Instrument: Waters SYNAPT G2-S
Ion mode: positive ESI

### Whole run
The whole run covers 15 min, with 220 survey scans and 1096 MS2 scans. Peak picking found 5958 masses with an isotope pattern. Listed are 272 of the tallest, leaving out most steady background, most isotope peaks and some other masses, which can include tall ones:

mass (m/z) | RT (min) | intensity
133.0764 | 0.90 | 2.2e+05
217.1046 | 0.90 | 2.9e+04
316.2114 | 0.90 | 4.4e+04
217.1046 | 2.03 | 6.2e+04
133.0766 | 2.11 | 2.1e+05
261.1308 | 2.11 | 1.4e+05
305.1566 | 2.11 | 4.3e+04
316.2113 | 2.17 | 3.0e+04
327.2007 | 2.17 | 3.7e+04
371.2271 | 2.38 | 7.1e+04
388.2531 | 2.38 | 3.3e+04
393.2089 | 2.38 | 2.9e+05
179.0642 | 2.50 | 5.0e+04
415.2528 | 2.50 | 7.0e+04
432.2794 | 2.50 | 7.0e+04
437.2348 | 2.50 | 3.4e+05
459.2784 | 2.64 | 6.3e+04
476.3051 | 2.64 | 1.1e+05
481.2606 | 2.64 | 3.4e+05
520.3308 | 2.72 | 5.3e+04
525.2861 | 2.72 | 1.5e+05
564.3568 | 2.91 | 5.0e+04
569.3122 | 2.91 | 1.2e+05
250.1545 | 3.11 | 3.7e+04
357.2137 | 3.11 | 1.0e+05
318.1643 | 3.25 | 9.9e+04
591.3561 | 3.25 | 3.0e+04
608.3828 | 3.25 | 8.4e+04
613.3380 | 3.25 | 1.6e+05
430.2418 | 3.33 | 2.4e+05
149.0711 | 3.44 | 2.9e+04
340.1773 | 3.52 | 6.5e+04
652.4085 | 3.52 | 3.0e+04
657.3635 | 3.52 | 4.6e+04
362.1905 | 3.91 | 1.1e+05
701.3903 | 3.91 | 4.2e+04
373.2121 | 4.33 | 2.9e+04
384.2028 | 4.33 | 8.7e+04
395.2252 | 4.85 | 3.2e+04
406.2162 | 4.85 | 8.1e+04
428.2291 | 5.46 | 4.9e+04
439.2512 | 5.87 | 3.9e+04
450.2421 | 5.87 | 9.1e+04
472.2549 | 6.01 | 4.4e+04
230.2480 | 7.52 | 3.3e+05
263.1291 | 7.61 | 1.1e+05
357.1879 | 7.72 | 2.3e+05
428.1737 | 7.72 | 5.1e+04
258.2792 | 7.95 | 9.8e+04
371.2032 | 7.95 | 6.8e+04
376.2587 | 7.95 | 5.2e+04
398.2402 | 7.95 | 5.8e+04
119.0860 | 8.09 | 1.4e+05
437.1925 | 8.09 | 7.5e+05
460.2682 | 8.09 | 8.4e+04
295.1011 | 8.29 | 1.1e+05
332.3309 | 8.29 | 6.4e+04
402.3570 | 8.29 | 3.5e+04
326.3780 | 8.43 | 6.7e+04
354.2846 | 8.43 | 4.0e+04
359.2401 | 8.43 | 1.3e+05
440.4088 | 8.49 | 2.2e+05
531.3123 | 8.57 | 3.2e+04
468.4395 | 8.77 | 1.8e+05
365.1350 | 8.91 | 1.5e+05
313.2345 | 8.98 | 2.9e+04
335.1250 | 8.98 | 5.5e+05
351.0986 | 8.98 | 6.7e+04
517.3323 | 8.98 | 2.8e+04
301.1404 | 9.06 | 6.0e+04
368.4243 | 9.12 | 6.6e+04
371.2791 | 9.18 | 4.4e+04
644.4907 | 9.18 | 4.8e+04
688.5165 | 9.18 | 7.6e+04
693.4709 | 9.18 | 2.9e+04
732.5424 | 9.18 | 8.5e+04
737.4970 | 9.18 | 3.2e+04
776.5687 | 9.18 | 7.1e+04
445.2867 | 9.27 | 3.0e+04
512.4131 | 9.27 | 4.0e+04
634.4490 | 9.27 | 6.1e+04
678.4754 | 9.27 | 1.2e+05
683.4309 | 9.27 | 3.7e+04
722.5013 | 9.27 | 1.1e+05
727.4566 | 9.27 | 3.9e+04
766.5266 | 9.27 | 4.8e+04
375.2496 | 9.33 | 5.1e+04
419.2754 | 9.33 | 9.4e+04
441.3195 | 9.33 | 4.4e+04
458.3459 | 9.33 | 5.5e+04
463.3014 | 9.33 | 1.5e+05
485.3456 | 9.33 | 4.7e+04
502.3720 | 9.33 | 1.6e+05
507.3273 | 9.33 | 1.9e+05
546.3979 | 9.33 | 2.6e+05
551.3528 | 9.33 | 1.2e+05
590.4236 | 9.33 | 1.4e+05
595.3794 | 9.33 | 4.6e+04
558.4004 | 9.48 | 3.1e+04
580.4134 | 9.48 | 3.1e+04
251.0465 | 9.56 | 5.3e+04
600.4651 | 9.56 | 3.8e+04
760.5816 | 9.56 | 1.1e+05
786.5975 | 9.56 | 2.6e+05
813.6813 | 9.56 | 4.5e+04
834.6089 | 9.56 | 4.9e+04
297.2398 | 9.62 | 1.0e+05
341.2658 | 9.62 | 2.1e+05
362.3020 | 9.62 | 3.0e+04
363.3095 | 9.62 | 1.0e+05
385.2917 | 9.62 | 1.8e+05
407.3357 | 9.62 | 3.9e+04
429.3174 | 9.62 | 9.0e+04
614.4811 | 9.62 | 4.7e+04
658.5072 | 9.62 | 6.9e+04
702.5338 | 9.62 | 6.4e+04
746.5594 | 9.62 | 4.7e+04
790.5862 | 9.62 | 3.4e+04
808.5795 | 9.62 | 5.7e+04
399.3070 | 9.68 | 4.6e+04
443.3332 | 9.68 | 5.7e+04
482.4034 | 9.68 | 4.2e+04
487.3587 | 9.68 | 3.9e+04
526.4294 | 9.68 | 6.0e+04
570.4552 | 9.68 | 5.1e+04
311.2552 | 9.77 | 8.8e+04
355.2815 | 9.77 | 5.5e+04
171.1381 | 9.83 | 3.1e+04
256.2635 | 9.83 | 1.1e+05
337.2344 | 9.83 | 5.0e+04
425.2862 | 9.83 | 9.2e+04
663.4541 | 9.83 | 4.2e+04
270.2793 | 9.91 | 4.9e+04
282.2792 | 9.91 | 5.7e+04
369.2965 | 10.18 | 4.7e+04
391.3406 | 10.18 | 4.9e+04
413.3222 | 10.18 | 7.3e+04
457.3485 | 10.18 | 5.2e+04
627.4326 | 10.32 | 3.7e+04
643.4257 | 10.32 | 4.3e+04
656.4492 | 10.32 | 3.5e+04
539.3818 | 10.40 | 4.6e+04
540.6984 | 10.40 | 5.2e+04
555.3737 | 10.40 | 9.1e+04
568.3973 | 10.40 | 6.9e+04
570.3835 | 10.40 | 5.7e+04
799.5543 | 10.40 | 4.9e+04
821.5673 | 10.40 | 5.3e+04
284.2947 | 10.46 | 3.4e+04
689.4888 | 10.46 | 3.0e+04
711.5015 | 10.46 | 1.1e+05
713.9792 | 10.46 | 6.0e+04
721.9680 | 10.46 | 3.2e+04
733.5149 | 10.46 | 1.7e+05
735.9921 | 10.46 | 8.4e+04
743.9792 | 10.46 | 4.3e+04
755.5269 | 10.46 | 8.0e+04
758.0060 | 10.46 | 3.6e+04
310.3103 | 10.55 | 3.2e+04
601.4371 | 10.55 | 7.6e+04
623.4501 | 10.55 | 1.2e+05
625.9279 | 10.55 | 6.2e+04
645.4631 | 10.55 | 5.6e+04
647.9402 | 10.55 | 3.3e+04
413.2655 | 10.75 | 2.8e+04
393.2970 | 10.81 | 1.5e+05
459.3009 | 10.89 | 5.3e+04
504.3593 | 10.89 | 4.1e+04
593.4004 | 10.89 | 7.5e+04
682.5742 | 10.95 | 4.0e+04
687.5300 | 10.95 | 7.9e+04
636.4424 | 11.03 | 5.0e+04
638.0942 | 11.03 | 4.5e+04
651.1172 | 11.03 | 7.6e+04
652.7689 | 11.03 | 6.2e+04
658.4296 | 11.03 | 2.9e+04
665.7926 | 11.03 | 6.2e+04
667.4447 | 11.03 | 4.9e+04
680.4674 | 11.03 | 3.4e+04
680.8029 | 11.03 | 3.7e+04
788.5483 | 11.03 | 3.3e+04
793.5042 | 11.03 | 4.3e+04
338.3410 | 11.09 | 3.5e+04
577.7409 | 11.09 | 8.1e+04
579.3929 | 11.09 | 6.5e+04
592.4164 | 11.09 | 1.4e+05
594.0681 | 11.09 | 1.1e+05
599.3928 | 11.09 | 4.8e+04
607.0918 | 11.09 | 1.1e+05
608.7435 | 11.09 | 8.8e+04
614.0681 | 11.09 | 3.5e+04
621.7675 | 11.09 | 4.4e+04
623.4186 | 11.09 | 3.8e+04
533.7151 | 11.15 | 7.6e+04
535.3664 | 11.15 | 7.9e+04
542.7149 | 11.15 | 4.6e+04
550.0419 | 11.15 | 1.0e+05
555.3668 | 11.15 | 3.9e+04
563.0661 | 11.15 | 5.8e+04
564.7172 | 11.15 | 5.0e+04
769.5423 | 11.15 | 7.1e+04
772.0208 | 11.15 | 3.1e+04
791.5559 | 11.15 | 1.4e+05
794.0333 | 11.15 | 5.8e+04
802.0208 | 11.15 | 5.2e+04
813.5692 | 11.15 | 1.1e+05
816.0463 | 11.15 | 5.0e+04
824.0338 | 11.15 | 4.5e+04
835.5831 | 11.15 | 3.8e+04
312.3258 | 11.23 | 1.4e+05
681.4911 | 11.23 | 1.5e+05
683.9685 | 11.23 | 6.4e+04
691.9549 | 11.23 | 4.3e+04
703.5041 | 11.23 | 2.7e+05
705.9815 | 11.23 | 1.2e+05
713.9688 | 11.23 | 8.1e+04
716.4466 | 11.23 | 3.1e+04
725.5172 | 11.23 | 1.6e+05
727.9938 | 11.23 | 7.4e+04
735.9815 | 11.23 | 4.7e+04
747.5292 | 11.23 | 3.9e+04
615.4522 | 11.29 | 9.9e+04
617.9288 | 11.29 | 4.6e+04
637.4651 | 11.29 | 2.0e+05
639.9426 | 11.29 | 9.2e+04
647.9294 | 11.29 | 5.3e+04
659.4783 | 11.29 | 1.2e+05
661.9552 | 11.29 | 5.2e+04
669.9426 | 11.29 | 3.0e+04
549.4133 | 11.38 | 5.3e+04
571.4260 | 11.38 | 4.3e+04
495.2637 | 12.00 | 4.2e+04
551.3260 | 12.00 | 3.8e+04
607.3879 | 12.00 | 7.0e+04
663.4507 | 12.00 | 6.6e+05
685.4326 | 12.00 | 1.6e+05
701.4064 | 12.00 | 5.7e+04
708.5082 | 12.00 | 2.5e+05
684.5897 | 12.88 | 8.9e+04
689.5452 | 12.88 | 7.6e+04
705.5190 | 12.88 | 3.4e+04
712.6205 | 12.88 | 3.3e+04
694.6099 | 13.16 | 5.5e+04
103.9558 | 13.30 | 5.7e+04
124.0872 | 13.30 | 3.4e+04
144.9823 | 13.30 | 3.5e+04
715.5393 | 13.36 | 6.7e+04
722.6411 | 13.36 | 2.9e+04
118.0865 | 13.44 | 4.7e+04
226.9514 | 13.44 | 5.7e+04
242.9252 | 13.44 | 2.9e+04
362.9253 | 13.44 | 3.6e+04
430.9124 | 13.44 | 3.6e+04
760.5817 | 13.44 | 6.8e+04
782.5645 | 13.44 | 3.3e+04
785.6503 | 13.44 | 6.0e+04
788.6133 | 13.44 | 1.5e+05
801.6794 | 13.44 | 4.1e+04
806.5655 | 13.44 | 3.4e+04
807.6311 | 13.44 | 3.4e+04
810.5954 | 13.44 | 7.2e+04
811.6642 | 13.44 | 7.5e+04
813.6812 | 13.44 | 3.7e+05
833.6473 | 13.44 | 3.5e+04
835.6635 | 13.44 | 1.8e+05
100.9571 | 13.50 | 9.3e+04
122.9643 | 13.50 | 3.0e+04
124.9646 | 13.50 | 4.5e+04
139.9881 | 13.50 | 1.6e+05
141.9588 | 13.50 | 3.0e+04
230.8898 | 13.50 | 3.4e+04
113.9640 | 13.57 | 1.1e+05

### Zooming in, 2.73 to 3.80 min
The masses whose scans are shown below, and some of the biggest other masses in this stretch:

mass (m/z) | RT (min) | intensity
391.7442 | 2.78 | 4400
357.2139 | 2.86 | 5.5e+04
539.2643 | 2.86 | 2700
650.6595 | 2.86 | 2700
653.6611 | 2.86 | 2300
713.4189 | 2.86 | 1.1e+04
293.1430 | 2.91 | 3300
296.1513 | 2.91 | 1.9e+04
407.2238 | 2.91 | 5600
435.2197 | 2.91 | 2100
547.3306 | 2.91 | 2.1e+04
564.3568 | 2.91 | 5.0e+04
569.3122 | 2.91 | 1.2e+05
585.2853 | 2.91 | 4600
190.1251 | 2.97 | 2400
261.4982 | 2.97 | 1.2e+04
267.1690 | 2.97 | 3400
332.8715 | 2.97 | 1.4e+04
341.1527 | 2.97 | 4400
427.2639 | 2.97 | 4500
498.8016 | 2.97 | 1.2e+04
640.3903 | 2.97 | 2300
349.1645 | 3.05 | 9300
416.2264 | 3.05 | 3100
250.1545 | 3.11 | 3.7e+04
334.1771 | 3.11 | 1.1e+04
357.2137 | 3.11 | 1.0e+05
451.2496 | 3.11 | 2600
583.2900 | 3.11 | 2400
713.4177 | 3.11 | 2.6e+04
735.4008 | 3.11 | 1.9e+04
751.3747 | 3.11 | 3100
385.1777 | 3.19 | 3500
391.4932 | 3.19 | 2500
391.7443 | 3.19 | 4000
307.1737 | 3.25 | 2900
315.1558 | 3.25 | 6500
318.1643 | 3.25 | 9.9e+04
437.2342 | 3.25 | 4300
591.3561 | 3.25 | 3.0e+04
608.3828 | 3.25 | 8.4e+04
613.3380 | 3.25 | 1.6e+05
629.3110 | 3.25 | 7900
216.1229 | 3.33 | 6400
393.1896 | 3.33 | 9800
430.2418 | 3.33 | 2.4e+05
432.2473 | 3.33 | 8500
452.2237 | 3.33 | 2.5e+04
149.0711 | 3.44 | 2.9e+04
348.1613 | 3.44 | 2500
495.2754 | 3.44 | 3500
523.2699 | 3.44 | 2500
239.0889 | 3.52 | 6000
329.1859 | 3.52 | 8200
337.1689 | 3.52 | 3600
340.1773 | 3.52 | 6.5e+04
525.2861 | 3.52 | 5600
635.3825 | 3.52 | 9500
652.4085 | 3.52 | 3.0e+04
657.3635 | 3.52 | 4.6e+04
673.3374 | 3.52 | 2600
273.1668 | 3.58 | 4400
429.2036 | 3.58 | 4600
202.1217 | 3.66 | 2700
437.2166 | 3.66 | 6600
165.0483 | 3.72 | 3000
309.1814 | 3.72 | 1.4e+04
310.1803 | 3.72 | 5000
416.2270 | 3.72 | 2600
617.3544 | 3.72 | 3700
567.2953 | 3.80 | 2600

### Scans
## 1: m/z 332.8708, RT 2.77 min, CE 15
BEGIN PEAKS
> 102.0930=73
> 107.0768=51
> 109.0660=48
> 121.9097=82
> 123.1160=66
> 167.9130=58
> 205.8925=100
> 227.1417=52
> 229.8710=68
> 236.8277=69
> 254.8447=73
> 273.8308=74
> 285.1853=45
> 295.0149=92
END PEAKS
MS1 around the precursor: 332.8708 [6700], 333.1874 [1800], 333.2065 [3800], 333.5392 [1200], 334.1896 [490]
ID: Unknown. The spectrum may be mixed.

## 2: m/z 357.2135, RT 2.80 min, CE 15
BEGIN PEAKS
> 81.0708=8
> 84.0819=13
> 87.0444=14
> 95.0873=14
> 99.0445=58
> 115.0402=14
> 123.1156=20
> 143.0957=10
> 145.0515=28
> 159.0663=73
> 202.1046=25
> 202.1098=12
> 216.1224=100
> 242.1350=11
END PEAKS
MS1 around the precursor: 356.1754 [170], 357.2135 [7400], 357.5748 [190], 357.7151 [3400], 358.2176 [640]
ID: Probably not a sample metabolite as such: magnesium adduct ion, MgC17H34N2O2Cl+. Confidence 0.51.

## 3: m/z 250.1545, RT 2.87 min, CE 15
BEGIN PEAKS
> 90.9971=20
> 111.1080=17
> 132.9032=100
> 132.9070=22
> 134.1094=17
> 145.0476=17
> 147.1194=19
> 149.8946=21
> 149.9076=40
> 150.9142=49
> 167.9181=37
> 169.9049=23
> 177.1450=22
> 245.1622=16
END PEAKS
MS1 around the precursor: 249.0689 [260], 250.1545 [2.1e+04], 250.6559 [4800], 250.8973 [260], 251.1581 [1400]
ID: No annotation.

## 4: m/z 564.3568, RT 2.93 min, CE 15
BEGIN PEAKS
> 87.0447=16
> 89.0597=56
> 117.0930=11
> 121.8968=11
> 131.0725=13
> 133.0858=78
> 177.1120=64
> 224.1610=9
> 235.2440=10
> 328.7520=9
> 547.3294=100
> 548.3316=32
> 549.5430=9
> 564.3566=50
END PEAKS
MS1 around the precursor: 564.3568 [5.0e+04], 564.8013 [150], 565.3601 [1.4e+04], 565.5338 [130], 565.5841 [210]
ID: [M+NH4]+ of C24H50O13: dodecaethylene glycol, OCCOCCOCCOCCOCCOCCOCCOCCOCCOCCOCCOCCO, or an isomer much like it. Confidence 0.91.
Structure candidates for C24H50O13 [M+NH4]+, most likely first: dodecaethylene glycol, OCCOCCOCCOCCOCCOCCOCCOCCOCCOCCOCCOCCO: 0.46; other: 0.54
Assigned peaks: 87.0447 C4H7O2+; 89.0597 C4H9O2+; 133.0858 C6H13O3+; 177.1120 C8H17O4+; 235.2440 C17H31+; 547.3294 C24H51O13+ (loss of NH3); 564.3566 precursor

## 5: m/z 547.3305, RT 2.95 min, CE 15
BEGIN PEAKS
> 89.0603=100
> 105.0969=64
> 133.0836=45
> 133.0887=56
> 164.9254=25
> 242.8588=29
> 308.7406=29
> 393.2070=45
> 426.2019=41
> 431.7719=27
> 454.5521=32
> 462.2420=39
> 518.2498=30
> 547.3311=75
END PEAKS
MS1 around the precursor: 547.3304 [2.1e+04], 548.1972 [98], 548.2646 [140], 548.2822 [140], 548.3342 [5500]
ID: Elutes with scan 4, and the two masses fit one molecule, C24H50O13, as [M+NH4]+ there and [M+H]+ here. That would make the ion C24H51O13+.

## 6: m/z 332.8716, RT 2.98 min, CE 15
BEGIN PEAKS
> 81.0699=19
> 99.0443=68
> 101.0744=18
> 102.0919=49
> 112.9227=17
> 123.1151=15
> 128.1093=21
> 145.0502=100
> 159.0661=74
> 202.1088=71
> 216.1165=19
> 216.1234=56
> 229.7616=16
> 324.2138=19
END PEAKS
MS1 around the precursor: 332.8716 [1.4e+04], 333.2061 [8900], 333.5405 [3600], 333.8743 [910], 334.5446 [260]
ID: Likely multiply charged ion. This ion alone may not settle the call. Confidence 0.90. The spectrum may be mixed.

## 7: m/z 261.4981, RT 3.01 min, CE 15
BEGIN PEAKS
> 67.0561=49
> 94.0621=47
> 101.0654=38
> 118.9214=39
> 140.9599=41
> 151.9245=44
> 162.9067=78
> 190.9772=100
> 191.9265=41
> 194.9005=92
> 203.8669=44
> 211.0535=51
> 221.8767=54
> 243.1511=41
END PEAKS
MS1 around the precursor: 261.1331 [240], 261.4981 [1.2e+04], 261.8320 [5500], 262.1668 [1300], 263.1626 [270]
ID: Likely multiply charged ion. This ion alone may not settle the call. Confidence 0.90.

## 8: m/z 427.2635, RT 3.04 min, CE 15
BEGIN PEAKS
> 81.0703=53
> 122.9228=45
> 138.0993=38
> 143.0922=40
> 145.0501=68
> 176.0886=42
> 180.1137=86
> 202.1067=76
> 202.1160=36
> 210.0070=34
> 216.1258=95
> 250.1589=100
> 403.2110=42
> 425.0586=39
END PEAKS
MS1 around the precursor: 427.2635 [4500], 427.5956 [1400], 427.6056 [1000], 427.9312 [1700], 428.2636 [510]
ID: No annotation. The spectrum may be mixed.

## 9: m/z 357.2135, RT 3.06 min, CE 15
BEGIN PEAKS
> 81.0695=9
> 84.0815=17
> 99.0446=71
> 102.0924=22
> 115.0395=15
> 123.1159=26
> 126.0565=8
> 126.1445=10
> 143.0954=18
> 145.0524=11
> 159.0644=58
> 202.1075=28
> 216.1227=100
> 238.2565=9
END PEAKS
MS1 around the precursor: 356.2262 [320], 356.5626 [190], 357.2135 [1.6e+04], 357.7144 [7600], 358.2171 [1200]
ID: Likely multiply charged ion. This ion alone may not settle the call. Confidence 0.90.

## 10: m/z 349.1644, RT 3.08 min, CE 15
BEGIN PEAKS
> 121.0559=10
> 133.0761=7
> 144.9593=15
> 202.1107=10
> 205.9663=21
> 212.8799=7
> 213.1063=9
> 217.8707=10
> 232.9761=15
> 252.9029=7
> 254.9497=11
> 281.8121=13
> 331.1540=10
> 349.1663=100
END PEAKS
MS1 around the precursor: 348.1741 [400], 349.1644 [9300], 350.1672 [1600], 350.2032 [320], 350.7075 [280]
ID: Mass differences fit H2O to 331.1540.

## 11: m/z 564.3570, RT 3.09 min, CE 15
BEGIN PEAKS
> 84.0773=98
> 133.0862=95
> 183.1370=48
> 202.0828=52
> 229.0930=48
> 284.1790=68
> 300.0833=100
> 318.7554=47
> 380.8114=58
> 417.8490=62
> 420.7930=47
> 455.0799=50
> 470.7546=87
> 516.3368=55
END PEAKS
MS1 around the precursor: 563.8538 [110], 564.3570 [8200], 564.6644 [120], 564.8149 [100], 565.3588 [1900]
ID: Ion formula C24H54NO13+; adduct and structure open. A better scan would help confirm this. Some main peaks are unassigned, so the spectrum may be mixed.

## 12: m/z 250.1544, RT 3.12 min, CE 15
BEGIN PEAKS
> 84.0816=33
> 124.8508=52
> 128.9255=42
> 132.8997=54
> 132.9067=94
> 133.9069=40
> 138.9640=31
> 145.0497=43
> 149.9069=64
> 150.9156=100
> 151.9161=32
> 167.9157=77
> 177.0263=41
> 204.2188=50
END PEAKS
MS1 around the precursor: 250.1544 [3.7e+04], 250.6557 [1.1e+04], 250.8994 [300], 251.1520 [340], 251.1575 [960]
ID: Likely multiply charged ion. This ion alone may not settle the call. Confidence 0.90.

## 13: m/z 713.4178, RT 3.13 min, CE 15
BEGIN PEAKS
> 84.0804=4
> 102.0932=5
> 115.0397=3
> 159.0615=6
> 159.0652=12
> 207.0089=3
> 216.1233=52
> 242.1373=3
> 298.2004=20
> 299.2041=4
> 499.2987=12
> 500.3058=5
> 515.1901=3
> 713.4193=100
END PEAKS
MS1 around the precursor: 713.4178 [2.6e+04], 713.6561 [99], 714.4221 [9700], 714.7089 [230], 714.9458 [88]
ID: Tentative composition C36H61N2O12+. Confidence 0.67.
Assigned peaks: 84.0804 C5H10N+; 115.0397 C5H7O3+; 159.0652 C7H11O4+; 216.1233 C10H18NO4+; 242.1373 C12H20NO4+; 298.2004 C16H28NO4+; 500.3058 C22H46NO11+; 515.1901 C22H31N2O12+; 713.4193 precursor

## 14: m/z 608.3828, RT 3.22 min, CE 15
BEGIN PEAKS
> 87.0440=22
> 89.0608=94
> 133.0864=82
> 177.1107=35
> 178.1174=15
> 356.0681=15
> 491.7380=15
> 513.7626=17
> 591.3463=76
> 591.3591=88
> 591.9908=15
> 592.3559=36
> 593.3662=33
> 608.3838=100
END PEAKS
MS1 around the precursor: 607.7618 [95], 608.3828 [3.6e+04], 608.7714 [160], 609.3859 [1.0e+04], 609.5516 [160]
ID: Tentative composition C26H58NO14+. Confidence 0.84.
Assigned peaks: 87.0440 C4H7O2+; 89.0608 C4H9O2+; 133.0864 C6H13O3+; 591.3591 C26H55O14+ (loss of NH3); 592.3559 C25H54NO14+ (loss of CH4); 608.3838 precursor

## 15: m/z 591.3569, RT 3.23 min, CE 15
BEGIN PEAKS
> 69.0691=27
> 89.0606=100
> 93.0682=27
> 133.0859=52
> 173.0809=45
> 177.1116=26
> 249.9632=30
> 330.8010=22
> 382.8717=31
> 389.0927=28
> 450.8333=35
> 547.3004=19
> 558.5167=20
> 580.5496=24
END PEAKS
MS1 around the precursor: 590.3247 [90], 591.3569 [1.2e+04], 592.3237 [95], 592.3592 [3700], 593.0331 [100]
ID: Comes out with scan 14, and together they fit one molecule, C26H54O14, as [M+NH4]+ there and [M+H]+ here. [M+H]+ of C26H54O14, probably HO-PEG13-OH, OCCOCCOCCOCCOCCOCCOCCOCCOCCOCCOCCOCCOCCO. Some main peaks are unassigned, so the spectrum may be mixed.

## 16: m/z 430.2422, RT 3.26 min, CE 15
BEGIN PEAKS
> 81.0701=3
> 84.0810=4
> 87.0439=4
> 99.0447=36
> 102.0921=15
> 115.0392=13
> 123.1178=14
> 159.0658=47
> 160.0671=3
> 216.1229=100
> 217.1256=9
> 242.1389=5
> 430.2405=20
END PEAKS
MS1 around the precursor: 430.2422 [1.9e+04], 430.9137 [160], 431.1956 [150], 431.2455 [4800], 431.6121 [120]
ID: [M+H]+ of C21H35NO8, probably COC(=O)CCC(=O)OCCN1C(C)(C)CC(OC(=O)CCC(=O)OC)CC1(C)C. Confidence 0.78. Class: Carboxylic acids and derivatives.
Structure candidates for C21H35NO8 [M+H]+, most likely first: COC(=O)CCC(=O)OCCN1C(C)(C)CC(OC(=O)CCC(=O)OC)CC1(C)C: 0.78; other: 0.22
Assigned peaks: 84.0810 C5H10N+ tetrahydropyridinium (piperidine type); 87.0439 C4H7O2+; 99.0447 C5H7O2+; 102.0921 C5H12NO+; 115.0392 C5H7O3+; 123.1178 C9H15+; 159.0658 C7H11O4+; 216.1229 C10H18NO4+; 242.1389 C12H20NO4+; 430.2405 precursor

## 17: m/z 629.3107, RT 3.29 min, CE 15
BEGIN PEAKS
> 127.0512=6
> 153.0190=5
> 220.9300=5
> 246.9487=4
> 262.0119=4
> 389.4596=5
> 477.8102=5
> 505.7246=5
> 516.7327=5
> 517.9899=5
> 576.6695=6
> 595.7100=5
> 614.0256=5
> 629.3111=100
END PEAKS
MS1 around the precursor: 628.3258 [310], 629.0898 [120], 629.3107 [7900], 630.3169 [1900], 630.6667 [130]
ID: Comes out with scan 15, and the two masses fit one molecule, C26H54O14, as [M+H]+ there and [M+K]+ here. The ion is then C26H54KO14+.

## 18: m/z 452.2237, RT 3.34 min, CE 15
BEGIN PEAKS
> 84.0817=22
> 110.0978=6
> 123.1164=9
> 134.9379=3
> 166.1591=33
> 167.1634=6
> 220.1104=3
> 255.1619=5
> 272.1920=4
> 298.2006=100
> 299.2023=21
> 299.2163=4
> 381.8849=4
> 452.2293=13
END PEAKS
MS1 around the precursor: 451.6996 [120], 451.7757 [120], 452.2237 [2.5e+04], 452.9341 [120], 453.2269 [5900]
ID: Elutes with scan 16, and together they fit one molecule, C21H35NO8, as [M+H]+ there and [M+Na]+ here. So this ion is probably C21H35NNaO8+.
Structure candidates for C21H35NO8 [M+Na]+, most likely first: COC(=O)CCC(=O)OCCN1C(C)(C)CC(OC(=O)CCC(=O)OC)CC1(C)C: 0.52; other: 0.48
Assigned peaks: 84.0817 C5H10N+; 110.0978 C7H12N+; 123.1164 C9H15+; 166.1591 C11H20N+; 452.2293 precursor

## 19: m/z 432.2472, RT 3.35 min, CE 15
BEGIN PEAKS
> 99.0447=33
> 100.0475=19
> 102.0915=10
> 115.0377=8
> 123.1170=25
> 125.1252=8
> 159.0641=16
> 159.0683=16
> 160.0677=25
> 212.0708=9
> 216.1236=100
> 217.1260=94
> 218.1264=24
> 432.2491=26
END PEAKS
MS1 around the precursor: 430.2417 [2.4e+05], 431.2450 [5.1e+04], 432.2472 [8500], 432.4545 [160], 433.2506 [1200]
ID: No confident match or formula.

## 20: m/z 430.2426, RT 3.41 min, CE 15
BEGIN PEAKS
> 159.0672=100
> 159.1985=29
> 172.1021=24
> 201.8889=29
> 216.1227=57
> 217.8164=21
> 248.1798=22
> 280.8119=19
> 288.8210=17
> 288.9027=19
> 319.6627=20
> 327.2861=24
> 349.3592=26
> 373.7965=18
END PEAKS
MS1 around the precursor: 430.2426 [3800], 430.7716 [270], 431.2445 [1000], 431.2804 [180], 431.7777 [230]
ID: Ion formula C21H36NO8+; adduct and structure open. A better scan would help confirm this. Some main peaks are unassigned, so the spectrum may be mixed.

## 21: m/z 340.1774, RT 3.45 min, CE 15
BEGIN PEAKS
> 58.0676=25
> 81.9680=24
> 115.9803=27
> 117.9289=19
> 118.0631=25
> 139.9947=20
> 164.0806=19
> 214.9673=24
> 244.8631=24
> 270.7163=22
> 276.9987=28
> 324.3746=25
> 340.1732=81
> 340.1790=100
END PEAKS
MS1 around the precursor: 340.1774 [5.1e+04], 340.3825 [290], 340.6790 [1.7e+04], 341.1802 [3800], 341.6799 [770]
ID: Likely multiply charged ion. This ion alone may not settle the call. Confidence 0.90.

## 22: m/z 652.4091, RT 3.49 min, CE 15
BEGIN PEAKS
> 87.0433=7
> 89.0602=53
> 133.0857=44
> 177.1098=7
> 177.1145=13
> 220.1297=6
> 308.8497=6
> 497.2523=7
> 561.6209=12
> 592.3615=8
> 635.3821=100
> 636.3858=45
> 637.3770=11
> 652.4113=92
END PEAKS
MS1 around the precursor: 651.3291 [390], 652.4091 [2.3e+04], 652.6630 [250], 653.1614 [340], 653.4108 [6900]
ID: Tentative composition C28H62NO15+. Confidence 0.84.
Assigned peaks: 87.0433 C4H7O2+; 89.0602 C4H9O2+; 133.0857 C6H13O3+; 177.1145 C11H15NO+•; 635.3821 C28H59O15+ (loss of NH3); 652.4113 precursor

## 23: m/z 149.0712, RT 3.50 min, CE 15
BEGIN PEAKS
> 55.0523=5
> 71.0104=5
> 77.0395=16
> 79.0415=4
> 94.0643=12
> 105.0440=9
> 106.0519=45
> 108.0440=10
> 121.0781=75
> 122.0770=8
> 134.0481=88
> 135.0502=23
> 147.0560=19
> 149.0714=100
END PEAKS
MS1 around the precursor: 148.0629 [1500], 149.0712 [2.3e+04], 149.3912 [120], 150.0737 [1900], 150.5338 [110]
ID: C8H9N2O+; most likely C8H8N2O as [M+H]+. No structure assigned. Confidence 0.97.
Structure candidates for C8H8N2O [M+H]+, most likely first: 5-methyl-1,3-dihydrobenzimidazol-2-one, Cc1ccc2[nH]c(=O)[nH]c2c1: 0.50; 4-methyl-1,3-dihydrobenzimidazol-2-one, Cc1cccc2[nH]c(=O)[nH]c12: 0.09; other: 0.41
Assigned peaks: 77.0395 C6H5+ (loss of C2H4N2O); 94.0643 C6H8N+ (loss of C2HNO); 105.0440 C6H5N2+ (loss of C2H4O); 106.0519 C6H6N2+•; 108.0440 C6H6NO+ (loss of C2H3N); 134.0481 C7H6N2O+•; 149.0714 precursor

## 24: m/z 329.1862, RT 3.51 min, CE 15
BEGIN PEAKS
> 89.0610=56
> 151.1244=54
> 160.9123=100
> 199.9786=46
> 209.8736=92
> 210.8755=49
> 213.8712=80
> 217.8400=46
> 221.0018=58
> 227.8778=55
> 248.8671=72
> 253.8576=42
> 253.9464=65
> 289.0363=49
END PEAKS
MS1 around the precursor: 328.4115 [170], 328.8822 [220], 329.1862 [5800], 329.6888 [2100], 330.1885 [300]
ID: No confident match or formula.

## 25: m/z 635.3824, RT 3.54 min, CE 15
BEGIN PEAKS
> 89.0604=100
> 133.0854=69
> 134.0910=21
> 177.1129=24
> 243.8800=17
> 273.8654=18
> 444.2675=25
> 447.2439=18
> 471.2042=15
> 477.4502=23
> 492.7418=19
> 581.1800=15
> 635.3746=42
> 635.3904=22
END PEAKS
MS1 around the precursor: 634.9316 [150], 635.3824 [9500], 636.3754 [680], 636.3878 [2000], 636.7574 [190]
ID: Comes out with scan 22, and the two masses fit one molecule, C28H58O15, as [M+NH4]+ there and [M+H]+ here. [M+H]+ of C28H58O15, probably HO-PEG14-OH, OCCOCCOCCOCCOCCOCCOCCOCCOCCOCCOCCOCCOCCOCCO.

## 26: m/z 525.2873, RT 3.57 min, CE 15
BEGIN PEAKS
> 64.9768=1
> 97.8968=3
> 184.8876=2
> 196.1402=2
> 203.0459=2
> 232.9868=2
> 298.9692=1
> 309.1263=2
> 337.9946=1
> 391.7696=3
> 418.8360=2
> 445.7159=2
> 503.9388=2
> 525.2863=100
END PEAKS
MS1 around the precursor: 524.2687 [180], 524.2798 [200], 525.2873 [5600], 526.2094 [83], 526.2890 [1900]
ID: Ion formula C22H46NaO12+; adduct and structure open. This ion alone may not settle the call.

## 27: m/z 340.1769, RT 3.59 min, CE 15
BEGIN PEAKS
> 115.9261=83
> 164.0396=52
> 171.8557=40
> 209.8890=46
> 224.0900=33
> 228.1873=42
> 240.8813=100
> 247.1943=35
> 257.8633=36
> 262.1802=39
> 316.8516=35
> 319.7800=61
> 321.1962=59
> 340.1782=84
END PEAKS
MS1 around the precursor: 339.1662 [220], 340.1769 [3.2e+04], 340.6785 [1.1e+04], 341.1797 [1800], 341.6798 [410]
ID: Likely multiply charged ion. This ion alone may not settle the call. Confidence 0.90.

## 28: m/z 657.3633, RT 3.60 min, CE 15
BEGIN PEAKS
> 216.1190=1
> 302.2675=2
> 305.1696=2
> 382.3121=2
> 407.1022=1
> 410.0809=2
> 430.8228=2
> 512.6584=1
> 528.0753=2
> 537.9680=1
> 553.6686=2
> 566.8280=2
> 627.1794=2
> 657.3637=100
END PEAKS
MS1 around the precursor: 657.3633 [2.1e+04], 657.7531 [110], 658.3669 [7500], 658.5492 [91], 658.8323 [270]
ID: Comes out with scan 25, and the two masses fit one molecule, C28H58O15, as [M+H]+ there and [M+Na]+ here. The ion is then C28H58NaO15+.

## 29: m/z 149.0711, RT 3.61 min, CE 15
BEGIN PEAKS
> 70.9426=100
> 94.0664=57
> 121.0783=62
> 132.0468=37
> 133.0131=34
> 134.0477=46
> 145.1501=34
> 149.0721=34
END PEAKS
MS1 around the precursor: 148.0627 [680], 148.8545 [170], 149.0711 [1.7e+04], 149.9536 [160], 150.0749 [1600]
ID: Ion formula C8H9N2O+; adduct and structure open. A better scan would help confirm this.

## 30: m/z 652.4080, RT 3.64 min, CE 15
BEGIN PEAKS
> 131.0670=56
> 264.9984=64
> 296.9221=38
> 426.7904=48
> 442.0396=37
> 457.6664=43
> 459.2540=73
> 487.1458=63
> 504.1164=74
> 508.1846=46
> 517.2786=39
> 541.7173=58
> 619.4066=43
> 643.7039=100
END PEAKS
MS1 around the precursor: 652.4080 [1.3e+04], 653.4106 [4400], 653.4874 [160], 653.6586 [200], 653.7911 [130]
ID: Appears at about the same time as scan 25, and together they fit one molecule, C28H58O15, as [M+H]+ there and [M+NH4]+ here. That would make the ion C28H62NO15+.

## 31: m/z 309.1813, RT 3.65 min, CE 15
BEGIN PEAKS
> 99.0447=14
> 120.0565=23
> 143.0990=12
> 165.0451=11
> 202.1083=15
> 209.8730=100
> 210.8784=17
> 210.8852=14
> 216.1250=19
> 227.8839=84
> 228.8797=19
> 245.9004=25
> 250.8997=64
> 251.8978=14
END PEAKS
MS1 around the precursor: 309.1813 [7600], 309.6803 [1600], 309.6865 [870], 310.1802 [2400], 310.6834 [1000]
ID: Not annotated.

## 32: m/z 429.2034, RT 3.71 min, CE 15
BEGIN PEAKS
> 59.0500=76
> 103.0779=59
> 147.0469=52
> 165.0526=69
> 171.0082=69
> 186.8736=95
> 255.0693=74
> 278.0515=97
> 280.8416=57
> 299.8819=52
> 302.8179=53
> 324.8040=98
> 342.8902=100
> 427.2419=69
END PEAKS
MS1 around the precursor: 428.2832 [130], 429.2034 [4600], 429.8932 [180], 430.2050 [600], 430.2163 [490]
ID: No annotation.

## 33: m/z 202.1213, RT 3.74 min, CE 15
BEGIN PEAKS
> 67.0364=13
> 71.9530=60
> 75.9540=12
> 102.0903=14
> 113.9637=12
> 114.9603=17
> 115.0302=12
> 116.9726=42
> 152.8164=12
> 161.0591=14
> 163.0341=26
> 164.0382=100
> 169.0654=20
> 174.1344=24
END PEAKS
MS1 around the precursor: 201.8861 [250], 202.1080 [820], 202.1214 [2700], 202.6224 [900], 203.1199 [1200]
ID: No confident match or formula. The spectrum may be mixed.

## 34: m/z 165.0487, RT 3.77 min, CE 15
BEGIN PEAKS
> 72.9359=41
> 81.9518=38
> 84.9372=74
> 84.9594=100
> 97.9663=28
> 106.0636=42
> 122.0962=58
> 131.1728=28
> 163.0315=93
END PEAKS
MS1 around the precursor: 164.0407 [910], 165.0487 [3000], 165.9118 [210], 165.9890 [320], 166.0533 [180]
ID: Tentative composition C8H9N2S+. A better scan would help confirm this. Some main peaks are unassigned, so the spectrum may be mixed.

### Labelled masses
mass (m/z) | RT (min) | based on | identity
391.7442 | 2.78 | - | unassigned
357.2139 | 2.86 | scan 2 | probably a magnesium adduct ion
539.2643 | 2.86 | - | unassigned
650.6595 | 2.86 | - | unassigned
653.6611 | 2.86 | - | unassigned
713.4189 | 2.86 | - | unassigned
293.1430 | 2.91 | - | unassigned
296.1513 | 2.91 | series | probably a PEG-type polymer or detergent, one of a series with steps of C2H4O
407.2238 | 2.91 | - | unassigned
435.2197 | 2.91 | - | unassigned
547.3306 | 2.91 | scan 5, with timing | probably [M+H]+ of the molecule that gives 564.3568 (dodecaethylene glycol or an isomer), usually a lab contaminant
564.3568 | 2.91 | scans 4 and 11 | dodecaethylene glycol or an isomer, C24H50O13 [M+NH4]+, usually a lab contaminant
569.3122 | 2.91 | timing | probably [M+Na]+ of the molecule that gives 564.3568 (dodecaethylene glycol or an isomer), usually a lab contaminant
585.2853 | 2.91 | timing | probably [M+K]+ of the molecule that gives 564.3568 (dodecaethylene glycol or an isomer), usually a lab contaminant
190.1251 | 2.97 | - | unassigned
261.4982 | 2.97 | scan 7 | probably a multiply charged ion
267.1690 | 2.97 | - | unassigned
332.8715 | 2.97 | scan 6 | probably a multiply charged ion
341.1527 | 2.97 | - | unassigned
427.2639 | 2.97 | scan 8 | unassigned
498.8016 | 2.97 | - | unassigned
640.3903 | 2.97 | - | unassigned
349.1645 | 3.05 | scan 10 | unassigned
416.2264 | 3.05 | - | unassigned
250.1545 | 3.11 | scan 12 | probably a multiply charged ion
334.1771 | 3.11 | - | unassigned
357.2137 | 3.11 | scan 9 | probably a multiply charged ion
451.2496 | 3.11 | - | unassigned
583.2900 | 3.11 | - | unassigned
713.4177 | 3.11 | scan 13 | tentatively C36H61N2O12+, which with 735.4008 and 751.3747 fits [M+H]+ of C36H60N2O12
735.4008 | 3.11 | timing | probably [M+Na]+ of the molecule that gives 713.4177 (tentatively C36H60N2O12)
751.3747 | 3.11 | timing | probably [M+K]+ of the molecule that gives 713.4177 (tentatively C36H60N2O12)
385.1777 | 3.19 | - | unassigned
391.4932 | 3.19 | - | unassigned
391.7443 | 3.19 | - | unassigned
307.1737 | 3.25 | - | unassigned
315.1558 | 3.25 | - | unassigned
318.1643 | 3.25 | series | probably a PEG-type polymer or detergent, one of a series with steps of C2H4O
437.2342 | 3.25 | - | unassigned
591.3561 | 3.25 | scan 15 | likely HO-PEG13-OH, C26H54O14 [M+H]+ (the spectrum may be mixed), usually a lab contaminant
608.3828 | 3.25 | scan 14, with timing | probably [M+NH4]+ of the molecule that gives 591.3561 (likely HO-PEG13-OH), usually a lab contaminant
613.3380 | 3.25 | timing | probably [M+Na]+ of the molecule that gives 591.3561 (likely HO-PEG13-OH), usually a lab contaminant
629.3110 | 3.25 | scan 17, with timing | probably [M+K]+ of the molecule that gives 591.3561 (likely HO-PEG13-OH), usually a lab contaminant
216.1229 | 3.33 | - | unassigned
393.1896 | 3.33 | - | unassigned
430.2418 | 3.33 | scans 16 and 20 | likely COC(=O)CCC(=O)OCCN1C(C)(C)CC(OC(=O)CCC(=O)OC)CC1(C)C, C21H35NO8 [M+H]+, usually a lab contaminant
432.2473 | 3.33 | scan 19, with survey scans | probably an isotope peak of 430.2418
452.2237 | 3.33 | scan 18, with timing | probably [M+Na]+ of the molecule that gives 430.2418 (C21H35NO8), usually a lab contaminant
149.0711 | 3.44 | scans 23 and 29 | probably C8H8N2O [M+H]+
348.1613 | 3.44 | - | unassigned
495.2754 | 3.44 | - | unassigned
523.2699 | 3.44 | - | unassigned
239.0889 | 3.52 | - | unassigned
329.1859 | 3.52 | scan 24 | unassigned
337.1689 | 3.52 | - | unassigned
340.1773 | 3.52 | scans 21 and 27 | probably a multiply charged ion, in a PEG-type series, so probably a contaminant
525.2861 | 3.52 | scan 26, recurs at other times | probably C22H46NaO12+ (perhaps background, or a peak's tail)
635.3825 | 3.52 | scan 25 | likely HO-PEG14-OH, C28H58O15 [M+H]+, usually a lab contaminant
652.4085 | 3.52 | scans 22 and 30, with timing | probably [M+NH4]+ of the molecule that gives 635.3825 (likely HO-PEG14-OH), usually a lab contaminant
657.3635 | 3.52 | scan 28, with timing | probably [M+Na]+ of the molecule that gives 635.3825 (likely HO-PEG14-OH), usually a lab contaminant
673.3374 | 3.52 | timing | probably [M+K]+ of the molecule that gives 635.3825 (likely HO-PEG14-OH), usually a lab contaminant
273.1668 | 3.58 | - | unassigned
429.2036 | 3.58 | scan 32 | unassigned
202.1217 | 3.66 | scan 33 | unassigned
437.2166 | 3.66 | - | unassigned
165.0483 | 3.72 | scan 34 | tentatively C8H9N2S+ (the spectrum may be mixed)
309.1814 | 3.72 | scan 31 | unassigned
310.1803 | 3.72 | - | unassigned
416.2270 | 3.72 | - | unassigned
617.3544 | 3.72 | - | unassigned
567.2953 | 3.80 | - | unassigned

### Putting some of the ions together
- At 2.91 min, 4 masses probably come from one molecule, dodecaethylene glycol or an isomer (C24H50O13), usually a lab contaminant: 564.3568 [M+NH4]+, 547.3306 [M+H]+, 569.3122 [M+Na]+ and 585.2853 [M+K]+.
- At 3.11 min, 3 masses probably come from one molecule, C36H60N2O12: 713.4177 [M+H]+, 735.4008 [M+Na]+ and 751.3747 [M+K]+.
- At 3.25 min, 4 masses probably come from one molecule, likely HO-PEG13-OH (C26H54O14), usually a lab contaminant: 591.3561 [M+H]+, 613.3380 [M+Na]+, 608.3828 [M+NH4]+ and 629.3110 [M+K]+.
- At 3.33 min, 2 masses probably come from one molecule, likely COC(=O)CCC(=O)OCCN1C(C)(C)CC(OC(=O)CCC(=O)OC)CC1(C)C (C21H35NO8), usually a lab contaminant: 430.2418 [M+H]+ and 452.2237 [M+Na]+.
- At 3.52 min, 4 masses probably come from one molecule, likely HO-PEG14-OH (C28H58O15), usually a lab contaminant: 635.3825 [M+H]+, 657.3635 [M+Na]+, 652.4085 [M+NH4]+ and 673.3374 [M+K]+.